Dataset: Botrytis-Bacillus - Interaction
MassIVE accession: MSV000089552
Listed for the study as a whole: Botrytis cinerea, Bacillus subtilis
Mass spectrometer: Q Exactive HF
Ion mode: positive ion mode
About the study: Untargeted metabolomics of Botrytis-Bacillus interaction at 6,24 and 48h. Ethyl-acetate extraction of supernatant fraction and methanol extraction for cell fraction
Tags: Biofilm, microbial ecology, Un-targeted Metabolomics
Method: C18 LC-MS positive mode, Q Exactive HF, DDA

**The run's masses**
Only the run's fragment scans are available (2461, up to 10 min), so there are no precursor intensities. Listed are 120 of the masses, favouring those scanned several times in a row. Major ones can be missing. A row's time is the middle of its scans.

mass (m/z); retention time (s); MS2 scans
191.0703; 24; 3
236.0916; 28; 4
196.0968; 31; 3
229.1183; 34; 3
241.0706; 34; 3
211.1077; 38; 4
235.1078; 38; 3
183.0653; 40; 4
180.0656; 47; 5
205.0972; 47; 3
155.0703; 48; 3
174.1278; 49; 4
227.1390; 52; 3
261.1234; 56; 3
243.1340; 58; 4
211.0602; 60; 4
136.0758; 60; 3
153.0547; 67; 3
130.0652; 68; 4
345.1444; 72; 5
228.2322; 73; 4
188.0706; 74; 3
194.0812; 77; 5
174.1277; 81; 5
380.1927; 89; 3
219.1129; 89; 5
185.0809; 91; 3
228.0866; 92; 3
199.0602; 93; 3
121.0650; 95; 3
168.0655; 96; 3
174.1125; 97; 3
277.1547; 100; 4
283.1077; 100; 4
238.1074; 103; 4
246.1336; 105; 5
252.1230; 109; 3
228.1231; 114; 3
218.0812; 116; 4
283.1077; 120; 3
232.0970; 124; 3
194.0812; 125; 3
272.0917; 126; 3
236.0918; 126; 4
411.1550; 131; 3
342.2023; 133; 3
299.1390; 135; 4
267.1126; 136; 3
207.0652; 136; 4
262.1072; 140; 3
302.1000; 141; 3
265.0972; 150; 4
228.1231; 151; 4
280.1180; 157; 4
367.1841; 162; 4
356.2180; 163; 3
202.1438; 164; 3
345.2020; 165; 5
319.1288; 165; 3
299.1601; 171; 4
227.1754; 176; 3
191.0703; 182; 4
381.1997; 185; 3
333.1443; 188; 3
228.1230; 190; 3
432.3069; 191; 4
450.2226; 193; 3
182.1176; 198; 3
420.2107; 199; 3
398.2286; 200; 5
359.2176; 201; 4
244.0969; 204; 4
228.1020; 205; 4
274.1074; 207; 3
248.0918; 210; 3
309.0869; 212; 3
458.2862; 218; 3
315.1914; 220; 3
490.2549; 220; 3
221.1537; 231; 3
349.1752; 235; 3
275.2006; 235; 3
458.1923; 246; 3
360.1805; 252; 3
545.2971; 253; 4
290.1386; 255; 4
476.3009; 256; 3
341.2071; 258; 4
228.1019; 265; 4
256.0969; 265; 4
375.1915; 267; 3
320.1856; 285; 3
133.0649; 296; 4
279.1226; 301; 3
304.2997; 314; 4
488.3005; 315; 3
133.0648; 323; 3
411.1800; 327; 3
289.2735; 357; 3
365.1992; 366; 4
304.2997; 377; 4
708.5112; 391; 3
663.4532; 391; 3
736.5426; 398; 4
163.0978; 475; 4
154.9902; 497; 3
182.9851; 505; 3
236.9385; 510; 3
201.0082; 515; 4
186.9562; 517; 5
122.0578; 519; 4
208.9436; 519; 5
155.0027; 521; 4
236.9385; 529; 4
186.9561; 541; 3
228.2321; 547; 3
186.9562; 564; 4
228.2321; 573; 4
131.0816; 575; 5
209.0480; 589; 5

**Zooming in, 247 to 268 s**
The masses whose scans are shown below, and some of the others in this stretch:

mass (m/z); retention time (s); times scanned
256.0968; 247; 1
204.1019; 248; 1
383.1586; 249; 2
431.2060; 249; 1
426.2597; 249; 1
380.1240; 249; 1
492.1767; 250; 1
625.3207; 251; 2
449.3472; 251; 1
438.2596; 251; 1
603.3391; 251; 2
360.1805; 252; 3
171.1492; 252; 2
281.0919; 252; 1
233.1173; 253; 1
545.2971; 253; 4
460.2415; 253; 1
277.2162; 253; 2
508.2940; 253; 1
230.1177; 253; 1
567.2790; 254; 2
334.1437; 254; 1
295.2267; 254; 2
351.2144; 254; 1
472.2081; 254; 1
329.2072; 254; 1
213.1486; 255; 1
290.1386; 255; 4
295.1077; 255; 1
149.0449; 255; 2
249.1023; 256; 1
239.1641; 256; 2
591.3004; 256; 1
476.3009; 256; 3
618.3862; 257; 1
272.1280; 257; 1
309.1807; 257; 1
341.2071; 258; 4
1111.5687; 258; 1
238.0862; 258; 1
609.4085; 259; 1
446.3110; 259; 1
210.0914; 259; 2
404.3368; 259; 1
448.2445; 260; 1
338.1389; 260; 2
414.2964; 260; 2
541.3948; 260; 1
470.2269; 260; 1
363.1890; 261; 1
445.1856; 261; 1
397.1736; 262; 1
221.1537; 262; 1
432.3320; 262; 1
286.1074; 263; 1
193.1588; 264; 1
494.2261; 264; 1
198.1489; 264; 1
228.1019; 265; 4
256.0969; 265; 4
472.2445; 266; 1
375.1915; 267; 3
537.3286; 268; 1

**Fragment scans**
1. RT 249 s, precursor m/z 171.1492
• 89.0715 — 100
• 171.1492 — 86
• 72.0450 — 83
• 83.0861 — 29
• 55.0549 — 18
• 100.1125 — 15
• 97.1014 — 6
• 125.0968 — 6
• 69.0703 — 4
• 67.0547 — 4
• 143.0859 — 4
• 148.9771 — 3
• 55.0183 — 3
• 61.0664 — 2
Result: Likely formula C9H18N2O ([M+H]+, ion C9H19N2O+). Estimated probability 0.89.
Peaks:
- 55.0549 = C4H7+ (C5H12N2O lost)
- 69.0703 = C5H9+ (C4H10N2O lost)
- 72.0450 = C3H6NO+ (C6H13N lost)
- 83.0861 = C6H11+ (C3H8N2O lost)
- 89.0715 = C3H9N2O+ (C6H10 lost)
- 97.1014 = C7H13+ (C2H6N2O lost)
- 100.1125 = C6H14N+ (C3H5NO lost)
- 125.0968 = C8H13O+ (CH6N2 lost)
- 171.1492 = C9H19N2O+ precursor
Candidates for C9H18N2O [M+H]+, with the chance of each:
- 3-Cyclohexyl-1,1-dimethylurea, CN(C)C(=O)NC1CCCCC1 28%
- something else 72%

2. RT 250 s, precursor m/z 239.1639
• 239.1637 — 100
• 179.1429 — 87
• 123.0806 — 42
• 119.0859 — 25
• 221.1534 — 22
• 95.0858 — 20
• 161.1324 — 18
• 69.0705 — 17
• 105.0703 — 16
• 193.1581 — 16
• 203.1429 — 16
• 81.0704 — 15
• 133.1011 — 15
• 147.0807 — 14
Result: Ion formula C14H23O3+; adduct and structure open. Estimated probability 0.99.
Peaks:
- 69.0705 = C5H9+ (C9H14O3 lost)
- 81.0704 = C6H9+ (C8H14O3 lost)
- 95.0858 = C7H11+ (C7H12O3 lost)
- 105.0703 = C8H9+ (C6H14O3 lost)
- 119.0859 = C9H11+ (C5H12O3 lost)
- 123.0806 = C8H11O+ (C6H12O2 lost)
- 133.1011 = C10H13+ (C4H10O3 lost)
- 161.1324 = C12H17+ (C2H6O3 lost)
- 179.1429 = C12H19O+ (C2H4O2 lost)
- 203.1429 = C14H19O+ (2 H2O lost)
- 221.1534 = C14H21O2+ (H2O lost)
- 239.1637 = C14H23O3+ precursor

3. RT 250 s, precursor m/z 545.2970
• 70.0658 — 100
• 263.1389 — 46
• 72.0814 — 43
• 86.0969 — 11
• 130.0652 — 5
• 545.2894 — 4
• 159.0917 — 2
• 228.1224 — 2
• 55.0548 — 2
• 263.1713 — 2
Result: Tentative composition C28H41N4O7+. Estimated probability 0.86.
Peaks:
- 70.0658 = C4H8N+
- 72.0814 = C4H10N+
- 86.0969 = C5H12N+
- 130.0652 = C9H8N+
- 263.1389 = C14H19N2O3+

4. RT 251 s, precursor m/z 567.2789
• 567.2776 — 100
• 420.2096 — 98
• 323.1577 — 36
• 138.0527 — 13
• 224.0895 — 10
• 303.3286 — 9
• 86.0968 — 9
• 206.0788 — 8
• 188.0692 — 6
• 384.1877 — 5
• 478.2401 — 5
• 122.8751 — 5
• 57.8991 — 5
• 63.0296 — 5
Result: Likely formula C28H40N4O7 ([M+Na]+, ion C28H40N4NaO7+).

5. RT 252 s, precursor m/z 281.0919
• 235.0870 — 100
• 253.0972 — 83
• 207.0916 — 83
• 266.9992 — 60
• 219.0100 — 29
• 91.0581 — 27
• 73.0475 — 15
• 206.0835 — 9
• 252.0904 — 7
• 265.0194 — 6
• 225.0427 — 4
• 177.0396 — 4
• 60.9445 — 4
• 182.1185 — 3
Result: Likely formula C16H12N2O3 ([M+H]+, ion C16H13N2O3+). Estimated probability 0.92.
Peaks:
- 207.0916 = C14H11N2+ (C2H2O3 lost)
- 235.0870 = C15H11N2O+ (CH2O2 lost)
- 253.0972 = C15H13N2O2+ (CO lost)

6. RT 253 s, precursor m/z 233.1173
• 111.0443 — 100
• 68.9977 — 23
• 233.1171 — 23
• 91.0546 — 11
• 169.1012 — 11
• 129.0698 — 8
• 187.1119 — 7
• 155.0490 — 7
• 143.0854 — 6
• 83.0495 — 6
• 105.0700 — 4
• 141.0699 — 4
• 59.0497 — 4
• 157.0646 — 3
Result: Ion formula C14H17O3+; adduct and structure open. Estimated probability 1.00.
Peaks:
- 59.0497 = C3H7O+ (C11H10O2 lost)
- 68.9977 = C3HO2+ (C11H16O lost)
- 83.0495 = C5H7O+ (C9H10O2 lost)
- 91.0546 = C7H7+ (C7H10O3 lost)
- 105.0700 = C8H9+ (C6H8O3 lost)
- 111.0443 = C6H7O2+ (C8H10O lost)
- 129.0698 = C10H9+ (C4H8O3 lost)
- 141.0699 = C11H9+ (C3H8O3 lost)
- 143.0854 = C11H11+ (C3H6O3 lost)
- 155.0490 = C11H7O+
- 169.1012 = C13H13+ (CH2O2 + H2O lost)
- 187.1119 = C13H15O+ (CH2O2 lost)
- 233.1171 = C14H17O3+ precursor

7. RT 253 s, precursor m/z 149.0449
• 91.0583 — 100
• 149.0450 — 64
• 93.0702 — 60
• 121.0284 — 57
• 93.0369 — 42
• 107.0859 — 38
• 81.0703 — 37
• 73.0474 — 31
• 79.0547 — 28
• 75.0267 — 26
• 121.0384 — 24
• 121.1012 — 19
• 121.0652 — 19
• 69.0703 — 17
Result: Low-mass fragments fit 79.0547 C6H7+. No formula scored well. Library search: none.

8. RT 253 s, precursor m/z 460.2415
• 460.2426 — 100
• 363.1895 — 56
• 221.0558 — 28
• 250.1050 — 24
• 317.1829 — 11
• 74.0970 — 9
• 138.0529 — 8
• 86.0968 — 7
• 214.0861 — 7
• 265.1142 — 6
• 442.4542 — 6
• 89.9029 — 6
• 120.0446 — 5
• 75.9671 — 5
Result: Likely formula C22H35N3O6 ([M+Na]+, ion C22H35N3NaO6+). Estimated probability 0.72. Likely class: Carboxylic acids and derivatives. Another ion of the same compound would help confirm this.
Peaks:
- 74.0970 = C4H12N+
- 86.0968 = C5H12N+
- 120.0446 = C7H6NO+
- 138.0529 = C5H9NNaO2+
- 214.0861 = C13H12NO2+
- 221.0558 = C10H9N2O4+
- 250.1050 = C11H17NNaO4+
- 363.1895 = C17H28N2NaO5+ (C5H7NO lost)
- 460.2426 = C22H35N3NaO6+ precursor

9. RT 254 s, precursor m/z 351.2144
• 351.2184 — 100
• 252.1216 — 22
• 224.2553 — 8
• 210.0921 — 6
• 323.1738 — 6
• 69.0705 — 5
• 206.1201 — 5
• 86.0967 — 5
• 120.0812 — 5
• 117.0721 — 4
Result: Low-mass fragments fit 120.0812 C8H10N+, 86.0967 C5H12N+, 69.0705 C5H9+. Commonly read as 120.0812 (phenylalanine immonium), 86.0967 (leucine or isoleucine immonium), though other structures fit. No formula scored well. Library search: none.

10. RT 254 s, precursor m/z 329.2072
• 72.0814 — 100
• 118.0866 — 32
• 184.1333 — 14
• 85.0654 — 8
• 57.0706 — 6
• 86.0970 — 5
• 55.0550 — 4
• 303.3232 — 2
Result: Likely formula C16H28N2O5 ([M+H]+, ion C16H29N2O5+). Estimated probability 0.97. Likely class: Carboxylic acids and derivatives.
Peaks:
- 57.0706 = C4H9+
- 72.0814 = C4H10N+
- 85.0654 = C5H9O+
- 86.0970 = C5H12N+
- 118.0866 = C5H12NO2+
- 184.1333 = C10H18NO2+ (C6H11NO3 lost)
Candidates for C16H28N2O5 [M+H]+, with the chance of each:
- CC(C)CC(=O)C(=O)NC(C(=O)NC(C(=O)O)C(C)C)C(C)C (in silico) 10%
- something else 90%

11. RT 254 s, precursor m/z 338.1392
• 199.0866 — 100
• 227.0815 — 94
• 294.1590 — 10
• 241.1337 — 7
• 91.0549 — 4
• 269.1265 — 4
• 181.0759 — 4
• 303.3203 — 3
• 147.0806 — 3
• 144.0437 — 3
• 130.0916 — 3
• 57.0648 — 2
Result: Ion formula C20H20NO4+; adduct and structure open. This scan alone may not settle the call. Some main peaks are unassigned, so the spectrum may be mixed.

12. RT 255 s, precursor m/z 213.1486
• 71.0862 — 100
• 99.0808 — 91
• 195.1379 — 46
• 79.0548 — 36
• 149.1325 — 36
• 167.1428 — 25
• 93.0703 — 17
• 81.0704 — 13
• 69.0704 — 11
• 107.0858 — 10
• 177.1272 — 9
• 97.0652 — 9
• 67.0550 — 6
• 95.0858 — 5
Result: Ion formula C12H21O3+; adduct and structure open. Estimated probability 1.00.
Peaks:
- 67.0550 = C5H7+ (C7H14O3 lost)
- 69.0704 = C5H9+ (C7H12O3 lost)
- 71.0862 = C5H11+ (C7H10O3 lost)
- 79.0548 = C6H7+ (C6H14O3 lost)
- 81.0704 = C6H9+ (C6H12O3 lost)
- 93.0703 = C7H9+ (C5H12O3 lost)
- 95.0858 = C7H11+ (C5H10O3 lost)
- 97.0652 = C6H9O+ (C6H12O2 lost)
- 99.0808 = C6H11O+ (C6H10O2 lost)
- 107.0858 = C8H11+ (C4H10O3 lost)
- 149.1325 = C11H17+ (CH2O2 + H2O lost)
- 167.1428 = C11H19O+ (CH2O2 lost)
- 177.1272 = C12H17O+ (2 H2O lost)
- 195.1379 = C12H19O2+ (H2O lost)

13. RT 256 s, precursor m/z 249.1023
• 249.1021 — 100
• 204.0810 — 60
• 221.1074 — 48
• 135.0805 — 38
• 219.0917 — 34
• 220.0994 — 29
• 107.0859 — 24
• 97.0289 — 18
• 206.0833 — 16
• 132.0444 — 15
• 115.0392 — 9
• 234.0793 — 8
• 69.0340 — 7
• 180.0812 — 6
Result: Ion formula C16H13N2O+; adduct and structure open. Estimated probability 1.00. Likely class: Benzazepines.
Peaks:
- 69.0340 = C4H5O+ (C12H8N2 lost)
- 132.0444 = C8H6NO+ (C8H7N lost)
- 180.0812 = C13H10N+ (C3H3NO lost)
- 204.0810 = C15H10N+ (CH3NO lost)
- 219.0917 = C15H11N2+ (CH2O lost)
- 220.0994 = C15H12N2+•
- 221.1074 = C15H13N2+ (CO lost)
- 234.0793 = C15H10N2O+•
- 249.1021 = C16H13N2O+ precursor

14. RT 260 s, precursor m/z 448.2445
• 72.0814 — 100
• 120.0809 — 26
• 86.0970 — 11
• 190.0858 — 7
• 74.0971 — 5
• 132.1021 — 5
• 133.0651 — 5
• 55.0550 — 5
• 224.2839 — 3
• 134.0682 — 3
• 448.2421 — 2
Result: Likely formula C23H33N3O6 ([M+H]+, ion C23H34N3O6+). This scan alone may not settle the call. Estimated probability 0.90.
Peaks:
- 55.0550 = C4H7+
- 72.0814 = C4H10N+
- 74.0971 = C4H12N+
- 86.0970 = C5H12N+
- 120.0809 = C8H10N+
- 132.1021 = C6H14NO2+
- 133.0651 = C9H9O+
- 190.0858 = C11H12NO2+
- 448.2421 = C23H34N3O6+ precursor

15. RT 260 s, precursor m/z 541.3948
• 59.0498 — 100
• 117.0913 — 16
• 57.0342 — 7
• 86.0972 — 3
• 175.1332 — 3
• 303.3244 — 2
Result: [M+H]+ of C27H56O10, probably PPG (9), CC(O)COC(C)COC(C)COC(C)COC(C)COC(C)COC(C)COC(C)COC(C)CO. Estimated probability 0.71. Likely class: Organooxygen compounds.
Peaks:
- 57.0342 = C3H5O+
- 59.0498 = C3H7O+
- 117.0913 = C6H13O2+
Candidates for C27H56O10 [M+H]+, with the chance of each:
- PPG (9), CC(O)COC(C)COC(C)COC(C)COC(C)COC(C)COC(C)COC(C)COC(C)CO 71%
- something else 29%

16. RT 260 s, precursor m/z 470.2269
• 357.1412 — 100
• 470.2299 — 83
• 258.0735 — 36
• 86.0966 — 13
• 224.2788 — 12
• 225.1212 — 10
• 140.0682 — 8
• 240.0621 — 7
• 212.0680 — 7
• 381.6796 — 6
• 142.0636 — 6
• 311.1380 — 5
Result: Comes out with scan 14, and the two masses fit one molecule, C23H33N3O6, as [M+H]+ there and [M+Na]+ here. So this ion is probably C23H33N3NaO6+.

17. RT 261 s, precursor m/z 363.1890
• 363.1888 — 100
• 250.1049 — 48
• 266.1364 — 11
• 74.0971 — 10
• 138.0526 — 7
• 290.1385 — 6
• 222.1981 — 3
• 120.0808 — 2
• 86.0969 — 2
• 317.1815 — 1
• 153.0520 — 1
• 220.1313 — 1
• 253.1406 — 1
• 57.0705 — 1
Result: Likely formula C17H28N2O5 ([M+Na]+, ion C17H28N2NaO5+). Estimated probability 0.97. Likely class: Carboxylic acids and derivatives.
Peaks:
- 74.0971 = C4H12N+
- 138.0526 = C5H9NNaO2+
- 250.1049 = C11H17NNaO4+ (C6H11NO lost)
- 266.1364 = C12H21NNaO4+ (C5H7NO lost)
- 290.1385 = C16H20NO4+
- 363.1888 = C17H28N2NaO5+ precursor

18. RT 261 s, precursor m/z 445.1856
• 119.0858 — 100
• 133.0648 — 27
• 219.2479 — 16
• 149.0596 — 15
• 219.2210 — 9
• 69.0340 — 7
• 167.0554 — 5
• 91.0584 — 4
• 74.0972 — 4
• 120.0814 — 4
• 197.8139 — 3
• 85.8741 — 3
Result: Likely formula C24H28O8 ([M+H]+, ion C24H29O8+). Estimated probability 0.86.
Peaks:
- 69.0340 = C4H5O+
- 119.0858 = C9H11+
- 133.0648 = C9H9O+
- 149.0596 = C9H9O2+
- 167.0554 = C5H11O6+

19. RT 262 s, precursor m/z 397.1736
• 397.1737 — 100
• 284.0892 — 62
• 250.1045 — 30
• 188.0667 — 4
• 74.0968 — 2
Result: Tentative composition C20H26N2NaO5+. This scan alone may not settle the call. Estimated probability 0.70.
Peaks:
- 284.0892 = C14H15NNaO4+ (C6H11NO lost)
- 397.1737 = C20H26N2NaO5+ precursor

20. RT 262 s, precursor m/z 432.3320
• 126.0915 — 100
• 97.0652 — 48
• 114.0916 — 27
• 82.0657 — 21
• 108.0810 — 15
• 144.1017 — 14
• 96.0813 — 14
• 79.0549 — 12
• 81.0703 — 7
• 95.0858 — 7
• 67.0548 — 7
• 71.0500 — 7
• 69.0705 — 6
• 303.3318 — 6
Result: Tentative composition C23H46NO6+. Estimated probability 0.51.
Peaks:
- 67.0548 = C5H7+
- 69.0705 = C5H9+
- 71.0500 = C4H7O+
- 79.0549 = C6H7+
- 81.0703 = C6H9+
- 95.0858 = C7H11+
- 97.0652 = C6H9O+

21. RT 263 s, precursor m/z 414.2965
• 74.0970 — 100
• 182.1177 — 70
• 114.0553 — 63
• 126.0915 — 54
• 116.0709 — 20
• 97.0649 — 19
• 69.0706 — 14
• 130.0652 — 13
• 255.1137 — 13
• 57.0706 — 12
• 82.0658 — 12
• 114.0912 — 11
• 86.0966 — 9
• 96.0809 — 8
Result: Candidate ion formulas, none certain: C21H40N3O5+ 0.51. If right, neutral C21H39N3O5, [M+H]+. If C21H40N3O5+: peaks explained: 182.1177 C10H16NO2+, 130.0652 C9H8N+, 126.0915 C7H12NO+, 116.0709 C5H10NO2+, 114.0912 C6H12NO+, 114.0553 C5H8NO2+, 97.0649 C6H9O+, 96.0809 C6H10N+, 86.0966 C5H12N+, 82.0658 C5H8N+, 74.0970 C4H12N+, 69.0706 C5H9+, 57.0706 C4H9+. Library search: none.

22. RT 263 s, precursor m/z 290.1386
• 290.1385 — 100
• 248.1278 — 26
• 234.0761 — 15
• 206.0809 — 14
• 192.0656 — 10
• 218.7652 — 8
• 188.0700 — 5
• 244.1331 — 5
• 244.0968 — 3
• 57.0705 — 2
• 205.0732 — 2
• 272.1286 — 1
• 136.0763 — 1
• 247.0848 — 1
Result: Likely formula C16H19NO4 ([M+H]+, ion C16H20NO4+). Estimated probability 0.86.
Peaks:
- 57.0705 = C4H9+
- 136.0763 = C8H10NO+ (C8H10O3 lost)
- 192.0656 = C10H10NO3+ (C6H10O lost)
- 206.0809 = C11H12NO3+ (C5H8O lost)
- 234.0761 = C12H12NO4+ (C4H8 lost)
- 244.0968 = C14H14NO3+ (C2H6O lost)
- 244.1331 = C15H18NO2+ (CH2O2 lost)
- 248.1278 = C14H18NO3+ (C2H2O lost)
- 272.1286 = C16H18NO3+ (H2O lost)
- 290.1385 = C16H20NO4+ precursor

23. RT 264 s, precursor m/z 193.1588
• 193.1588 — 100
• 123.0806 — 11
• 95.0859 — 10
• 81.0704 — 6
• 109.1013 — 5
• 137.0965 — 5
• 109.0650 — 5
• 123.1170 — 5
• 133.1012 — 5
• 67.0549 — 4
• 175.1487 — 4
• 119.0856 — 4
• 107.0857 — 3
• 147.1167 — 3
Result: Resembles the [M+H-2H2O]+ spectrum of 12-Hydroxy lauric acid (O=C(O)CCCCCCCCCCCO, m/z 181.1587); the precursor differs by +C. Ion formula C13H21O+. The link is tentative.
Peaks:
- 67.0549 = C5H7+ (C8H14O lost)
- 81.0704 = C6H9+ (C7H12O lost)
- 95.0859 = C7H11+ (C6H10O lost)
- 107.0857 = C8H11+ (C5H10O lost)
- 109.0650 = C7H9O+ (C6H12 lost)
- 109.1013 = C8H13+ (C5H8O lost)
- 119.0856 = C9H11+ (C4H10O lost)
- 123.0806 = C8H11O+ (C5H10 lost)
- 123.1170 = C9H15+ (C4H6O lost)
- 133.1012 = C10H13+ (C3H8O lost)
- 137.0965 = C9H13O+ (C4H8 lost)
- 147.1167 = C11H15+ (C2H6O lost)
- 175.1487 = C13H19+ (H2O lost)
- 193.1588 = C13H21O+ precursor

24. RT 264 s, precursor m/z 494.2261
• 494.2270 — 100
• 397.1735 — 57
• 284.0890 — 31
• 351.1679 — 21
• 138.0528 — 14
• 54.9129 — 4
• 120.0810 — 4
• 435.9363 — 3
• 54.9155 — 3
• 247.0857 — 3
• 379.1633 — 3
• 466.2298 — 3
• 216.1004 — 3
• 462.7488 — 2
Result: Likely formula C25H33N3O6 ([M+Na]+, ion C25H33N3NaO6+). Estimated probability 0.94.
Peaks:
- 120.0810 = C8H10N+
- 138.0528 = C5H9NNaO2+
- 216.1004 = C11H15NNaO2+
- 247.0857 = C14H12N2NaO+
- 351.1679 = C19H24N2NaO3+ (C6H9NO3 lost)
- 379.1633 = C20H24N2NaO4+ (C5H9NO2 lost)
- 397.1735 = C20H26N2NaO5+ (C5H7NO lost)
- 494.2270 = C25H33N3NaO6+ precursor

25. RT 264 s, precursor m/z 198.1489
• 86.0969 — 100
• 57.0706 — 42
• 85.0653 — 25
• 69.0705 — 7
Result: Ion formula C11H20NO2+; adduct and structure open. Estimated probability 1.00. Likely class: Carboxylic acids and derivatives.
Peaks:
- 57.0706 = C4H9+ (C7H11NO2 lost)
- 69.0705 = C5H9+ (C6H11NO2 lost)
- 85.0653 = C5H9O+ (C6H11NO lost)
- 86.0969 = C5H12N+ (C6H8O2 lost)

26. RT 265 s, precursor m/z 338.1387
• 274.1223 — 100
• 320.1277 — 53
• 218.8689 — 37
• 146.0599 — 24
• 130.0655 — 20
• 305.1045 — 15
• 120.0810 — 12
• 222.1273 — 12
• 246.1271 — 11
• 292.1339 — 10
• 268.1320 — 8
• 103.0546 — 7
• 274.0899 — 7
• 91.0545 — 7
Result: Ion formula C20H20NO4+; adduct and structure open.

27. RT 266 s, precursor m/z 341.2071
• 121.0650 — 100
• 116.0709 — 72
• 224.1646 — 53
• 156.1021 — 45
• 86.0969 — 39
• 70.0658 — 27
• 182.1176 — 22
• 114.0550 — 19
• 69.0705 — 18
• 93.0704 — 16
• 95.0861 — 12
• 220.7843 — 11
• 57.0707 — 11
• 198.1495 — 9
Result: Appears at about the same time as scan 17, and the two masses fit one molecule, C17H28N2O5, as [M+Na]+ there and [M+H]+ here. The ion is then C17H29N2O5+.
Peaks:
- 57.0707 = C4H9+
- 69.0705 = C5H9+
- 70.0658 = C4H8N+
- 86.0969 = C5H12N+
- 93.0704 = C7H9+
- 95.0861 = C7H11+
- 114.0550 = C5H8NO2+
- 116.0709 = C5H10NO2+
- 121.0650 = C8H9O+
- 156.1021 = C8H14NO2+ (C9H15NO3 lost)
- 182.1176 = C10H16NO2+ (C7H13NO3 lost)
- 198.1495 = C11H20NO2+ (C6H9NO3 lost)
- 224.1646 = C13H22NO2+ (C4H7NO3 lost)

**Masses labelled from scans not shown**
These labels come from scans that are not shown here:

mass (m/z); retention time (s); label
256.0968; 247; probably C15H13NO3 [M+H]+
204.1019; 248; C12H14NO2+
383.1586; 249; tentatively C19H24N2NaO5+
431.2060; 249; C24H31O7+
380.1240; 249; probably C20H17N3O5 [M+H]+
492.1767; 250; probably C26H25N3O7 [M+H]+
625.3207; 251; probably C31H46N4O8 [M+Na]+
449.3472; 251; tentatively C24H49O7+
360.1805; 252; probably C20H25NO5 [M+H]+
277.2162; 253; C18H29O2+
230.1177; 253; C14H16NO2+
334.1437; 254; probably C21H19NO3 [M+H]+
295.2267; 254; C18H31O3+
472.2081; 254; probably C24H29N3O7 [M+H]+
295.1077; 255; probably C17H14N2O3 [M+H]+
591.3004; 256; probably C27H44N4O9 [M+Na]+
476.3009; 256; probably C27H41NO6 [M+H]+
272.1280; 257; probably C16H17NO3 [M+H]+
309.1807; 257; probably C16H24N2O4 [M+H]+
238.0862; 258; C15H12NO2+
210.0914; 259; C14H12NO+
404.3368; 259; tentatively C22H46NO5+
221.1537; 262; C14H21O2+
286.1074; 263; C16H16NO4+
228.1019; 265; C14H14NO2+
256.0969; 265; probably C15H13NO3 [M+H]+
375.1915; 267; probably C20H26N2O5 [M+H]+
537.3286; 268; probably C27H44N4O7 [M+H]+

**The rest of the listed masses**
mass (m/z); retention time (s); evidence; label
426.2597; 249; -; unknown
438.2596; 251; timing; probably [M+H]+ of the molecule that gives 460.2415 (C22H35N3O6)
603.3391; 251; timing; probably [M+H]+ of the molecule that gives 625.3207 (C31H46N4O8)
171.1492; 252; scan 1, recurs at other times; probably C9H18N2O [M+H]+ (perhaps background, or a peak's tail)
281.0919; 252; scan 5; probably C16H12N2O3 [M+H]+
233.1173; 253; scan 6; C14H17O3+
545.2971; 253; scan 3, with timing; probably [M+H]+ of the molecule that gives 567.2790 (C28H40N4O7)
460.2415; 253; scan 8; probably C22H35N3O6 [M+Na]+
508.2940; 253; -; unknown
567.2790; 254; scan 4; probably C28H40N4O7 [M+Na]+
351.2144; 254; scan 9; unknown
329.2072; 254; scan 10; probably C16H28N2O5 [M+H]+
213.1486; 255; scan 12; C12H21O3+
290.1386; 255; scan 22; probably C16H19NO4 [M+H]+
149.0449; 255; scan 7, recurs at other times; unknown (perhaps background, or a peak's tail)
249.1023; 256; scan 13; C16H13N2O+
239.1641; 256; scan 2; C14H23O3+
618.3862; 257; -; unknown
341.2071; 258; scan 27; probably C17H28N2O5 [M+H]+
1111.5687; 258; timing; probably [2M+Na]+ of the molecule that gives 567.2790 (C28H40N4O7)
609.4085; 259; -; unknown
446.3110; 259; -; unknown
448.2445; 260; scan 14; probably C23H33N3O6 [M+H]+
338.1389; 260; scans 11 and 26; probably C20H20NO4+ (the spectrum may be mixed)
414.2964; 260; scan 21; unknown
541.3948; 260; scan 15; likely PPG (9), C27H56O10 [M+H]+, usually a lab contaminant
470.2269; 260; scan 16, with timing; probably [M+Na]+ of the molecule that gives 448.2445 (C23H33N3O6)
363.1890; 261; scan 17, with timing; probably [M+Na]+ of the molecule that gives 341.2071 (C17H28N2O5)
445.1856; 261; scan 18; probably C24H28O8 [M+H]+
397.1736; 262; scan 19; tentatively C20H26N2NaO5+
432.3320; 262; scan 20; tentatively C23H46NO6+
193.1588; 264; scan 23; C13H21O+
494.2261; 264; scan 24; probably C25H33N3O6 [M+Na]+
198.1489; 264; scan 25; C11H20NO2+
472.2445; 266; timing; probably [M+H]+ of the molecule that gives 494.2261 (C25H33N3O6)

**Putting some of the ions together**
- At 251 s, 2 masses probably come from one molecule, C31H46N4O8: 625.3207 [M+Na]+ and 603.3391 [M+H]+.
- At 253 s, 2 masses probably come from one molecule, C22H35N3O6: 460.2415 [M+Na]+ and 438.2596 [M+H]+.
- At 254 s, 3 masses probably come from one molecule, C28H40N4O7: 567.2790 [M+Na]+, 545.2971 [M+H]+ and 1111.5687 [2M+Na]+.
- At 258 s, 2 masses probably come from one molecule, C17H28N2O5: 341.2071 [M+H]+ and 363.1890 [M+Na]+.
- At 260 s, 2 masses probably come from one molecule, C23H33N3O6: 448.2445 [M+H]+ and 470.2269 [M+Na]+.
- At 264 s, 2 masses probably come from one molecule, C25H33N3O6: 494.2261 [M+Na]+ and 472.2445 [M+H]+.